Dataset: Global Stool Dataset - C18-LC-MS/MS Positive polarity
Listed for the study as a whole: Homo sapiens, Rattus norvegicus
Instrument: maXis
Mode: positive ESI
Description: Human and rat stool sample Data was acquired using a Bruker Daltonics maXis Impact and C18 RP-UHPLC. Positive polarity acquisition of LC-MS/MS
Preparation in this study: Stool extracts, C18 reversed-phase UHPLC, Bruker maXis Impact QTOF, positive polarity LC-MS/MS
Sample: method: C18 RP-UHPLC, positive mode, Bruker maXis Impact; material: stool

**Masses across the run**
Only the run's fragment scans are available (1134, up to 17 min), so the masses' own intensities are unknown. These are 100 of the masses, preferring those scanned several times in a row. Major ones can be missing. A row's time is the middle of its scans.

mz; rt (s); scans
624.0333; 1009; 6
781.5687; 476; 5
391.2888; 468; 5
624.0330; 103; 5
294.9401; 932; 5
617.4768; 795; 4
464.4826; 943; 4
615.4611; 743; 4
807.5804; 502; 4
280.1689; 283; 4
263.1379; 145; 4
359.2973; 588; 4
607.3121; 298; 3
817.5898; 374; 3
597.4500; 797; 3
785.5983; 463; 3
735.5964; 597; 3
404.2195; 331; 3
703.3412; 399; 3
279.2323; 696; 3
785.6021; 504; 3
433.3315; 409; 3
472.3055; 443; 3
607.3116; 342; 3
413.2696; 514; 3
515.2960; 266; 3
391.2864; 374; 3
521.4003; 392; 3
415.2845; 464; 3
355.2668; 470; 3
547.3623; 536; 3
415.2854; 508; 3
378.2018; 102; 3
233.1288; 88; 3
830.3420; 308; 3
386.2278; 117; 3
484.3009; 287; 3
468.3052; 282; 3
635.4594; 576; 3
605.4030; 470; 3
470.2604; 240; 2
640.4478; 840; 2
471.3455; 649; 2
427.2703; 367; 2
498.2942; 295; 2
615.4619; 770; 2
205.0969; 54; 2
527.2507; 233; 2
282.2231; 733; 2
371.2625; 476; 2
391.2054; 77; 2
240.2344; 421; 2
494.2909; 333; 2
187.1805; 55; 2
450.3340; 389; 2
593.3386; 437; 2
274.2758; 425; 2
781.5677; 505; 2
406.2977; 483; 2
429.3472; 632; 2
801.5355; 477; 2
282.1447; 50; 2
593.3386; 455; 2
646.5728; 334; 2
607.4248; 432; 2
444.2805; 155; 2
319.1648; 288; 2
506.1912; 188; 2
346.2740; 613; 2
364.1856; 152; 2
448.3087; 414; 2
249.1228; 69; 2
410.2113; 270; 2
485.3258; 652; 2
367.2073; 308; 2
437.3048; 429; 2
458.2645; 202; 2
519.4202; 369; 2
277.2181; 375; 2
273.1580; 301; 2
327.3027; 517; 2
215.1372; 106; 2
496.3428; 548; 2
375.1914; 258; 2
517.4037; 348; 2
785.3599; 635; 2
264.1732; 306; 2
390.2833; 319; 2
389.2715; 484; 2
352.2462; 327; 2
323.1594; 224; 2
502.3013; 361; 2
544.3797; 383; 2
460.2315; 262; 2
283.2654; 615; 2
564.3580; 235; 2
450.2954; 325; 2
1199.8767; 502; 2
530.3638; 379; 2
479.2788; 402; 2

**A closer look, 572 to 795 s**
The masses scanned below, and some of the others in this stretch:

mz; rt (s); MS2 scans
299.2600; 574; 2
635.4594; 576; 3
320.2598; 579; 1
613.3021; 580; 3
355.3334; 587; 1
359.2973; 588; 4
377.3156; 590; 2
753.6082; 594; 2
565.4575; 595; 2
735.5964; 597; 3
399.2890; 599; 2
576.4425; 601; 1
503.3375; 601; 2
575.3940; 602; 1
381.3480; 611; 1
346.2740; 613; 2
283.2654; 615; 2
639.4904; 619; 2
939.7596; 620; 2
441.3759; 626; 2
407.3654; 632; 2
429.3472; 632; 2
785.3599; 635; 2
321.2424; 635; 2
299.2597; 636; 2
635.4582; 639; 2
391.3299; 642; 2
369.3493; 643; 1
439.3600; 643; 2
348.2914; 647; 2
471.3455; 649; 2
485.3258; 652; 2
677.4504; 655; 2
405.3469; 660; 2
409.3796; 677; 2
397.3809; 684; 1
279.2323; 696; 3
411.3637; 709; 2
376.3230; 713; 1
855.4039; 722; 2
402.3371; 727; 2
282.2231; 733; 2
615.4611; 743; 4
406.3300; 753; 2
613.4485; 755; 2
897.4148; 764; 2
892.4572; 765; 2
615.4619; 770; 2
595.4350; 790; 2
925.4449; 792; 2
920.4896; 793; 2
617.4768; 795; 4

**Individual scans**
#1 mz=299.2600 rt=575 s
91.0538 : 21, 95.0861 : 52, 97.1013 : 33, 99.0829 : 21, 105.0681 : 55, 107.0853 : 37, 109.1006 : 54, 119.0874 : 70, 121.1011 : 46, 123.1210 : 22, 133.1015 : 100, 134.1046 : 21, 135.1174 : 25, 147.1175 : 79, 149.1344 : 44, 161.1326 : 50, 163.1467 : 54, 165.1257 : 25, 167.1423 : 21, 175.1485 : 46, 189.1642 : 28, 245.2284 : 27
The ion is C18H35O3+. (p = 1.00).
Assigned peaks: 245.2284 = C18H29+ (loss of 3 H2O) | 161.1326 = C12H17+ | 147.1175 = C11H15+ | 135.1174 = C10H15+ | 133.1015 = C10H13+ | 121.1011 = C9H13+ | 109.1006 = C8H13+ | 107.0853 = C8H11+ | 97.1013 = C7H13+ | 95.0861 = C7H11+ | 91.0538 = C7H7+

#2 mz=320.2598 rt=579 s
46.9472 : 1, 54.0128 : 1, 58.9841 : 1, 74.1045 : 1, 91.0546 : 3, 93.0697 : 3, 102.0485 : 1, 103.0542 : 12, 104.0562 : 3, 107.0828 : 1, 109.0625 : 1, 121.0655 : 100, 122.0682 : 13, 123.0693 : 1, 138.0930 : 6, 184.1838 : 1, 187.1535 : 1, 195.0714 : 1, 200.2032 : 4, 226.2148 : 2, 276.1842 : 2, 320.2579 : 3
Formula candidates: C20H34NO2+ 0.68. Top candidate: [M+H]+ of C20H33NO2. Assuming C20H34NO2+: fragments: 121.0655 C8H9O+, 103.0542 C8H7+. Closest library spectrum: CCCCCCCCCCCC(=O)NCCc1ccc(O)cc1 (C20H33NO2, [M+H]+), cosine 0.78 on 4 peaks; too weak to name it.

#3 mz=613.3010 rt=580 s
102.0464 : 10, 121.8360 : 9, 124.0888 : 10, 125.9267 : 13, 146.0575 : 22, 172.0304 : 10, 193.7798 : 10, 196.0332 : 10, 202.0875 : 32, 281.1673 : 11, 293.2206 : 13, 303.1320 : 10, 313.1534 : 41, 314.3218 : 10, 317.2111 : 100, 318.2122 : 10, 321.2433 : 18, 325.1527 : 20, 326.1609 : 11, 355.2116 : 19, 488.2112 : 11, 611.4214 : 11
Best ion formula, uncertain: C33H42N4NaO6+. A better scan would help confirm this. (p = 0.72).
Assigned peaks: 488.2112 = C29H30NO6+ | 326.1609 = C16H24NO6+ | 321.2433 = C20H33O3+ | 281.1673 = C18H21N2O+ | 202.0875 = C12H12NO2+ | 196.0332 = C5H7N3NaO4+

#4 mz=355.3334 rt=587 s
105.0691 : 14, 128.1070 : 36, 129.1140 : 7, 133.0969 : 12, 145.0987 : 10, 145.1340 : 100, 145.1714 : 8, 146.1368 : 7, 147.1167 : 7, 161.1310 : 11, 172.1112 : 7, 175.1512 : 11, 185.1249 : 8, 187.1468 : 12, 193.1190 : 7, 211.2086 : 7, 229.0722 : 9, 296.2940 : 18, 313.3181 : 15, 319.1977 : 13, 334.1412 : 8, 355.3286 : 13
Ion C21H43N2O2+, likely [M+H]+ of C21H42N2O2; structure open. (p = 0.78). Class: Carboximidic acids and derivatives.
Assigned peaks: 147.1167 = C11H15+ | 145.1714 = C8H21N2+ | 145.1340 = C7H17N2O+ | 145.0987 = C6H13N2O2+ | 133.0969 = C5H13N2O2+ | 128.1070 = C7H14NO+
Structure candidates for C21H42N2O2 [M+H]+, most likely first: 0.20 CCCCCCCCCCCCCC(=O)NCCCCCNC(C)=O (in silico) | 0.80 not listed

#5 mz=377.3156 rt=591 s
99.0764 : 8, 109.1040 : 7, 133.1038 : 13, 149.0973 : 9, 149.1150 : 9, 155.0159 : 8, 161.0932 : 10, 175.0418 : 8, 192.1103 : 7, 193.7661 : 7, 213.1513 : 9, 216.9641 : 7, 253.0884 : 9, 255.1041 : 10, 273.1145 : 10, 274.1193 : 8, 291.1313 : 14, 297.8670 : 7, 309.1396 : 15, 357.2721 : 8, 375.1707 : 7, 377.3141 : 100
Elutes with scan 4, and together they fit one molecule, C21H42N2O2, as [M+H]+ there and [M+Na]+ here. So this ion is probably C21H42N2NaO2+.

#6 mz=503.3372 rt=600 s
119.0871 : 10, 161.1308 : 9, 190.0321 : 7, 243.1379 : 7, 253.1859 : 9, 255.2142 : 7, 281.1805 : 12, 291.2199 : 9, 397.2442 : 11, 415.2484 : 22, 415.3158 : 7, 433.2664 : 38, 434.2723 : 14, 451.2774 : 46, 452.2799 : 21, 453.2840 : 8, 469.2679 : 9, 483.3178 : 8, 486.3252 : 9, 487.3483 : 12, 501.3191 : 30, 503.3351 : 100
Best ion formula, uncertain: C28H48NaO6+.

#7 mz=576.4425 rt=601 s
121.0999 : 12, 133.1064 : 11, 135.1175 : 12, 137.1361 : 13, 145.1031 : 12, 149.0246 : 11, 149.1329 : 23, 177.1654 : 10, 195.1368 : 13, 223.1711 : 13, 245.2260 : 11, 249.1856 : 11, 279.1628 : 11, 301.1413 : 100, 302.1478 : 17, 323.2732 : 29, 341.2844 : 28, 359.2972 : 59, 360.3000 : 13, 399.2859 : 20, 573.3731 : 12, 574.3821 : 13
Fragments with one fitting formula: 149.1329 C11H17+, 135.1175 C10H15+. No confident formula. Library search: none.

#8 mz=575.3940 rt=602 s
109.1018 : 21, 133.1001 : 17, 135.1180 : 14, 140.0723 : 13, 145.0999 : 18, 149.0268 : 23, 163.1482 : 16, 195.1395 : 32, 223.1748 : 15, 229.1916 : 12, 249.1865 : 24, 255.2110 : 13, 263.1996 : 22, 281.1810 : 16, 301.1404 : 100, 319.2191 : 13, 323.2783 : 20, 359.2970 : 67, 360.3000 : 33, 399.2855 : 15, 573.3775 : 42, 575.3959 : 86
Fragments with one fitting formula: 163.1482 C12H19+, 135.1180 C10H15+, 109.1018 C8H13+. No confident formula. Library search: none.

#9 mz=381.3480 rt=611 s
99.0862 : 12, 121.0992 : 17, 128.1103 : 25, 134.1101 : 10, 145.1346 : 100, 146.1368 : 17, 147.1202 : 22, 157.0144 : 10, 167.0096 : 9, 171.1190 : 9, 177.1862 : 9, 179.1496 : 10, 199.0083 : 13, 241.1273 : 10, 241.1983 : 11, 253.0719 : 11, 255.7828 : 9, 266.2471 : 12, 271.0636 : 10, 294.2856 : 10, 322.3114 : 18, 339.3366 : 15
Mass differences fit C2H2O to 339.3366. Fragments with one fitting formula: 145.1346 C7H17N2O+. No confident formula. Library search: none.

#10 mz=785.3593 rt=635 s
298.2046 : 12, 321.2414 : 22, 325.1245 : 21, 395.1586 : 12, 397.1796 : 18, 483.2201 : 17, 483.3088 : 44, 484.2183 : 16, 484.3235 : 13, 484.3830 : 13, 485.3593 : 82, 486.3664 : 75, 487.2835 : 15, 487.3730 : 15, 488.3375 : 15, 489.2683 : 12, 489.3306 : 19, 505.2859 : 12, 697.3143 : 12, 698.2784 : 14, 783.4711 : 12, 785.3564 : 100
No confident formula. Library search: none.

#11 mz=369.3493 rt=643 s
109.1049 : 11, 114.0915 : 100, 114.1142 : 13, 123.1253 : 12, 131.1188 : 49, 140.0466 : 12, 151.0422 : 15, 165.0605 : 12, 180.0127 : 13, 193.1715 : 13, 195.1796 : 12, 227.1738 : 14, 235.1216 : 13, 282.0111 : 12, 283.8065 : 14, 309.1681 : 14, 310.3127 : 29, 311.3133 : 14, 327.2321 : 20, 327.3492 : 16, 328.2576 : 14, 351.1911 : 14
Best ion formula, uncertain: C22H45N2O2+.

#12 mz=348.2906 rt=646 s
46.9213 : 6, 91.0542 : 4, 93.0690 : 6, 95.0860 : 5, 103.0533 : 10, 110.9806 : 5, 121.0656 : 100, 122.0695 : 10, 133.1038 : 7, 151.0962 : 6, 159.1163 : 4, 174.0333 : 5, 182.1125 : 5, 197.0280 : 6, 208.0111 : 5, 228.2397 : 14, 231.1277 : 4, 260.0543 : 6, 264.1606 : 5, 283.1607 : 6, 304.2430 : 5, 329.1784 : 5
Best ion formula, uncertain: C22H38NO2+. (p = 0.89).
Assigned peaks: 121.0656 = C8H9O+ | 95.0860 = C7H11+ | 91.0542 = C7H7+

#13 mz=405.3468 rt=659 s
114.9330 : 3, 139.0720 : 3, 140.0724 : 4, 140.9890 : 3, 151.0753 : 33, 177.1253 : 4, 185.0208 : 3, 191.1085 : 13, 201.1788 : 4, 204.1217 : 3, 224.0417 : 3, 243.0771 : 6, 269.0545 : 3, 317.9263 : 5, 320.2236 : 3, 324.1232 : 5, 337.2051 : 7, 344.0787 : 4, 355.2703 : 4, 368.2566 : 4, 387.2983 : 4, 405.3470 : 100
Best ion formula, uncertain: C23H46N2NaO2+. This ion alone may not settle the call.

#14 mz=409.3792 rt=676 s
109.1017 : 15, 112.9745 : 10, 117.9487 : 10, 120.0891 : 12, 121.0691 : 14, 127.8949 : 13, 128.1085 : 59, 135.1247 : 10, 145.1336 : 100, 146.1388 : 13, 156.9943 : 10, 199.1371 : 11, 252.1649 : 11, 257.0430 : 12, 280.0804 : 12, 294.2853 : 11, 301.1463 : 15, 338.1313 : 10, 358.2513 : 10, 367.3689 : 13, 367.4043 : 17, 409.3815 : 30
Mass differences fit C2H2O to 367.3689. Fragments with one fitting formula: 109.1017 C8H13+. No confident formula. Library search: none.

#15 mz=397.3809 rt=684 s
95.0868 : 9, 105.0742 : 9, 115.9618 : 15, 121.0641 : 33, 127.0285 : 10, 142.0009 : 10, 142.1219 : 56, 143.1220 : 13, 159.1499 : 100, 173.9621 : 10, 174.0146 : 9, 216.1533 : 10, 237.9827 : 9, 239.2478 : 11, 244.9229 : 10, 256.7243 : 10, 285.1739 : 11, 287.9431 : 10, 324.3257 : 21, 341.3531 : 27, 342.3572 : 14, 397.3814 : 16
Best ion formula, uncertain: C24H49N2O2+.

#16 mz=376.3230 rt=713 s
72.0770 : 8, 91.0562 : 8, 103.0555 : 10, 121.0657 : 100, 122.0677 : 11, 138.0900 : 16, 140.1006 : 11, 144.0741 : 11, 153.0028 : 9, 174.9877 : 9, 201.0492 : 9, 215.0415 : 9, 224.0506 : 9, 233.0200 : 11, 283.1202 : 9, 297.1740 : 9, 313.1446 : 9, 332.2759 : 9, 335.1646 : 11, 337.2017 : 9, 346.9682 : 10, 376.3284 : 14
The ion is C24H42NO2+. (p = 0.91).
Assigned peaks: 121.0657 = C8H9O+ | 103.0555 = C8H7+

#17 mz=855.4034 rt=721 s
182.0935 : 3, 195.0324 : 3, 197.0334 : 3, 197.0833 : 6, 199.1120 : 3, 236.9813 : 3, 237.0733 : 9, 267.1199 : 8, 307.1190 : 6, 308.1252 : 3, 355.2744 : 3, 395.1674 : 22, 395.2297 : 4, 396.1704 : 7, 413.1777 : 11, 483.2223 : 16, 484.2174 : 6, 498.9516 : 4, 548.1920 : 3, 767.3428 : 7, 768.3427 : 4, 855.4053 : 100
Best ion formula, uncertain: C40H64NaO18+. (p = 0.87).
Assigned peaks: 855.4053 = C40H64NaO18+ precursor | 395.2297 = C18H35O9+ | 307.1190 = C16H19O6+ | 267.1199 = C12H20NaO5+ | 237.0733 = C10H14NaO5+ | 199.1120 = C14H15O+ | 182.0935 = C10H14O3+•

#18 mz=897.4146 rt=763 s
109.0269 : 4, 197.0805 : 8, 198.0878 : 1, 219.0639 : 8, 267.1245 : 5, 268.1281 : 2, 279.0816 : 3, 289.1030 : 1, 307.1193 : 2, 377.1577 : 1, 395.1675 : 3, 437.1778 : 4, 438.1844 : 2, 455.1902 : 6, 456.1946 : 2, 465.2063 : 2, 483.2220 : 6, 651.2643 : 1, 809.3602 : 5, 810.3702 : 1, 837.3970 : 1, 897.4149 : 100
Ion C42H66NaO19+, likely [M+Na]+ of C42H66O19; structure open. (p = 0.86). Class: Organooxygen compounds.
Assigned peaks: 897.4149 = C42H66NaO19+ precursor | 837.3970 = C42H61O17+ | 455.1902 = C20H32NaO10+ | 438.1844 = C29H26O4+• | 377.1577 = C18H26NaO7+ | 307.1193 = C16H19O6+ | 289.1030 = C23H13+ | 279.0816 = C21H11O+ | 267.1245 = C14H19O5+ | 219.0639 = C10H12NaO4+ | 109.0269 = C4H6NaO2+
Structure candidates for C42H66O19 [M+Na]+, most likely first: 0.10 CC(=O)OC1C(OC(=O)C(C)C)C(COC(=O)C(C)C)OC1(COC(=O)C(C)C)OC1OC(COC(=O)C(C)C)C(OC(=O)C(C)C)C(OC(=O)C(C)C)C1OC(=O)C(C)C | 0.09 CC(=O)OCC1OC(OC2OC(COC(=O)C(C)C)C(OC(=O)C(C)C)C(OC(=O)C(C)C)C2OC(=O)C(C)C)C(OC(=O)C(C)C)C(OC(=O)C(C)C)C1OC(=O)C(C)C | 0.08 CC(=O)OC1C(COC(=O)C(C)C)OC(OC2OC(COC(=O)C(C)C)C(OC(=O)C(C)C)C(OC(=O)C(C)C)C2OC(=O)C(C)C)C(OC(=O)C(C)C)C1OC(=O)C(C)C | 0.73 not listed

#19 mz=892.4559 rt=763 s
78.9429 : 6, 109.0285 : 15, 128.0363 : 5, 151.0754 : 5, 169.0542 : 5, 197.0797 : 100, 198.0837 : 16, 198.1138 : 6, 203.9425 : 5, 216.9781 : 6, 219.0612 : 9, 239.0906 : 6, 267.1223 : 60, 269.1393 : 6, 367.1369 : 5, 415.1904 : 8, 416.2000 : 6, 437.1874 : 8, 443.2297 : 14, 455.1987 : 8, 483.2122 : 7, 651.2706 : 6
Elutes with scan 18, and the two masses fit one molecule, C42H66O19, as [M+Na]+ there and [M+NH4]+ here. So this ion is probably C42H70NO19+.

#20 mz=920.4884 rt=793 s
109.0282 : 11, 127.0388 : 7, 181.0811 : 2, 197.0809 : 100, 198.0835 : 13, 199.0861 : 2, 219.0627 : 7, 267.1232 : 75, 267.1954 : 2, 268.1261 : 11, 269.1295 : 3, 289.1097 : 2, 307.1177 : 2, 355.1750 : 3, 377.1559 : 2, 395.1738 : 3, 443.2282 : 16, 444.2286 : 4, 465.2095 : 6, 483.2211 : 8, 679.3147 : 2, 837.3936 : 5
Ion C44H74NO19+, likely [M+NH4]+ of C44H70O19; structure open. (p = 0.80).
Assigned peaks: 465.2095 = C31H29O4+ | 443.2282 = C22H35O9+ | 267.1232 = C14H19O5+ | 197.0809 = C10H13O4+ | 127.0388 = C6H7O3+ | 109.0282 = C6H5O2+
Structure candidates for C44H70O19 [M+NH4]+, most likely first: 0.15 CC(C)C(=O)OCC1OC(OC2(COC(=O)C(C)C)OC(COC(=O)C(C)C)C(OC(=O)C(C)C)C2OC(=O)C(C)C)C(OC(=O)C(C)C)C(OC(=O)C(C)C)C1OC(=O)C(C)C | 0.08 CC(C)C(=O)OCC1OC(OC2C(COC(=O)C(C)C)OC(OC(=O)C(C)C)C(OC(=O)C(C)C)C2OC(=O)C(C)C)C(OC(=O)C(C)C)C(OC(=O)C(C)C)C1OC(=O)C(C)C | 0.08 CCCC(=O)OCC1OC(OC2C(COC(=O)CCC)OC(COC(=O)CCC)(OC(=O)CCC)C2OC(=O)CCC)C(OC(=O)CCC)C(OC(=O)CCC)C1OC(=O)CCC | 0.07 CC(C)C(=O)OCC1OC(OC2OC(COC(=O)C(C)C)C(OC(=O)C(C)C)C(OC(=O)C(C)C)C2OC(=O)C(C)C)C(OC(=O)C(C)C)C(OC(=O)C(C)C)C1OC(=O)C(C)C | 0.06 CCCC(=O)OCC1OC(OC2(COC(=O)CCC)OC(COC(=O)CCC)C(OC(=O)CCC)C2OC(=O)CCC)C(OC(=O)CCC)C(OC(=O)CCC)C1OC(=O)CCC | 0.56 not listed

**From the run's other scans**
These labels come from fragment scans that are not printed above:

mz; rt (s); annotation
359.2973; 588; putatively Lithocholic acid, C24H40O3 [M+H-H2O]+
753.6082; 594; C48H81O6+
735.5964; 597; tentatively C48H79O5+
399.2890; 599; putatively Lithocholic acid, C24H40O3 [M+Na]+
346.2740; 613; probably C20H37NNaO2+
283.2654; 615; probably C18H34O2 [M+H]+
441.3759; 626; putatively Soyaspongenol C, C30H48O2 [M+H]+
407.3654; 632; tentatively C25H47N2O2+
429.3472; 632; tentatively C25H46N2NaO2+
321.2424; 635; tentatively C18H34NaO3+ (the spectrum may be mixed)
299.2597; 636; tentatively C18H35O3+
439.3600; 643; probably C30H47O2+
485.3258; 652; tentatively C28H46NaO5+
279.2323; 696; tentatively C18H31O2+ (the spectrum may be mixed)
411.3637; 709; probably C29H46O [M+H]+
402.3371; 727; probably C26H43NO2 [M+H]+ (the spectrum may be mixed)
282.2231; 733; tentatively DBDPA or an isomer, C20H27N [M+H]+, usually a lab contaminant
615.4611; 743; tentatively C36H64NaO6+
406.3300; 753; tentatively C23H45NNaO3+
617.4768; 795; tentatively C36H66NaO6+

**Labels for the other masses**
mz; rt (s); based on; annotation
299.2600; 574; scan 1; C18H35O3+
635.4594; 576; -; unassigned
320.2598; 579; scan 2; unassigned
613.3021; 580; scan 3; tentatively C33H42N4NaO6+
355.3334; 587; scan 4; probably C21H42N2O2 [M+H]+
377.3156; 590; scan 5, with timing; probably [M+Na]+ of the molecule that gives 355.3334 (C21H42N2O2)
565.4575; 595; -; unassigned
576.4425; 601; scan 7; unassigned
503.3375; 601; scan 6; tentatively C28H48NaO6+
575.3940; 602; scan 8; unassigned
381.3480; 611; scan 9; unassigned
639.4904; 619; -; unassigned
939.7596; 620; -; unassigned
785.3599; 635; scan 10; unassigned
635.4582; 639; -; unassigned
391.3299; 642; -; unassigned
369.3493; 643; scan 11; tentatively C22H45N2O2+
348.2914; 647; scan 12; tentatively C22H38NO2+
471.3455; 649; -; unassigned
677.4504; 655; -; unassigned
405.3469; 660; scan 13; tentatively C23H46N2NaO2+
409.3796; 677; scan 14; unassigned
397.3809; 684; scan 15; tentatively C24H49N2O2+
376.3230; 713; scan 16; C24H42NO2+
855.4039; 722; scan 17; tentatively C40H64NaO18+
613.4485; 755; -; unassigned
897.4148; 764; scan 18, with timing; probably [M+Na]+ of the molecule that gives 892.4572 (C42H66O19)
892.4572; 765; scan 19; probably C42H66O19 [M+NH4]+
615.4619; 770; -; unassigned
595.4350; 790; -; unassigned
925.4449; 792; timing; probably [M+Na]+ of the molecule that gives 920.4896 (C44H70O19)
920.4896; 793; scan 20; probably C44H70O19 [M+NH4]+

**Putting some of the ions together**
- At 587 s, 2 masses probably come from one molecule, C21H42N2O2: 355.3334 [M+H]+ and 377.3156 [M+Na]+.
- At 765 s, 2 masses probably come from one molecule, C42H66O19: 892.4572 [M+NH4]+ and 897.4148 [M+Na]+.
- At 793 s, 2 masses probably come from one molecule, C44H70O19: 920.4896 [M+NH4]+ and 925.4449 [M+Na]+.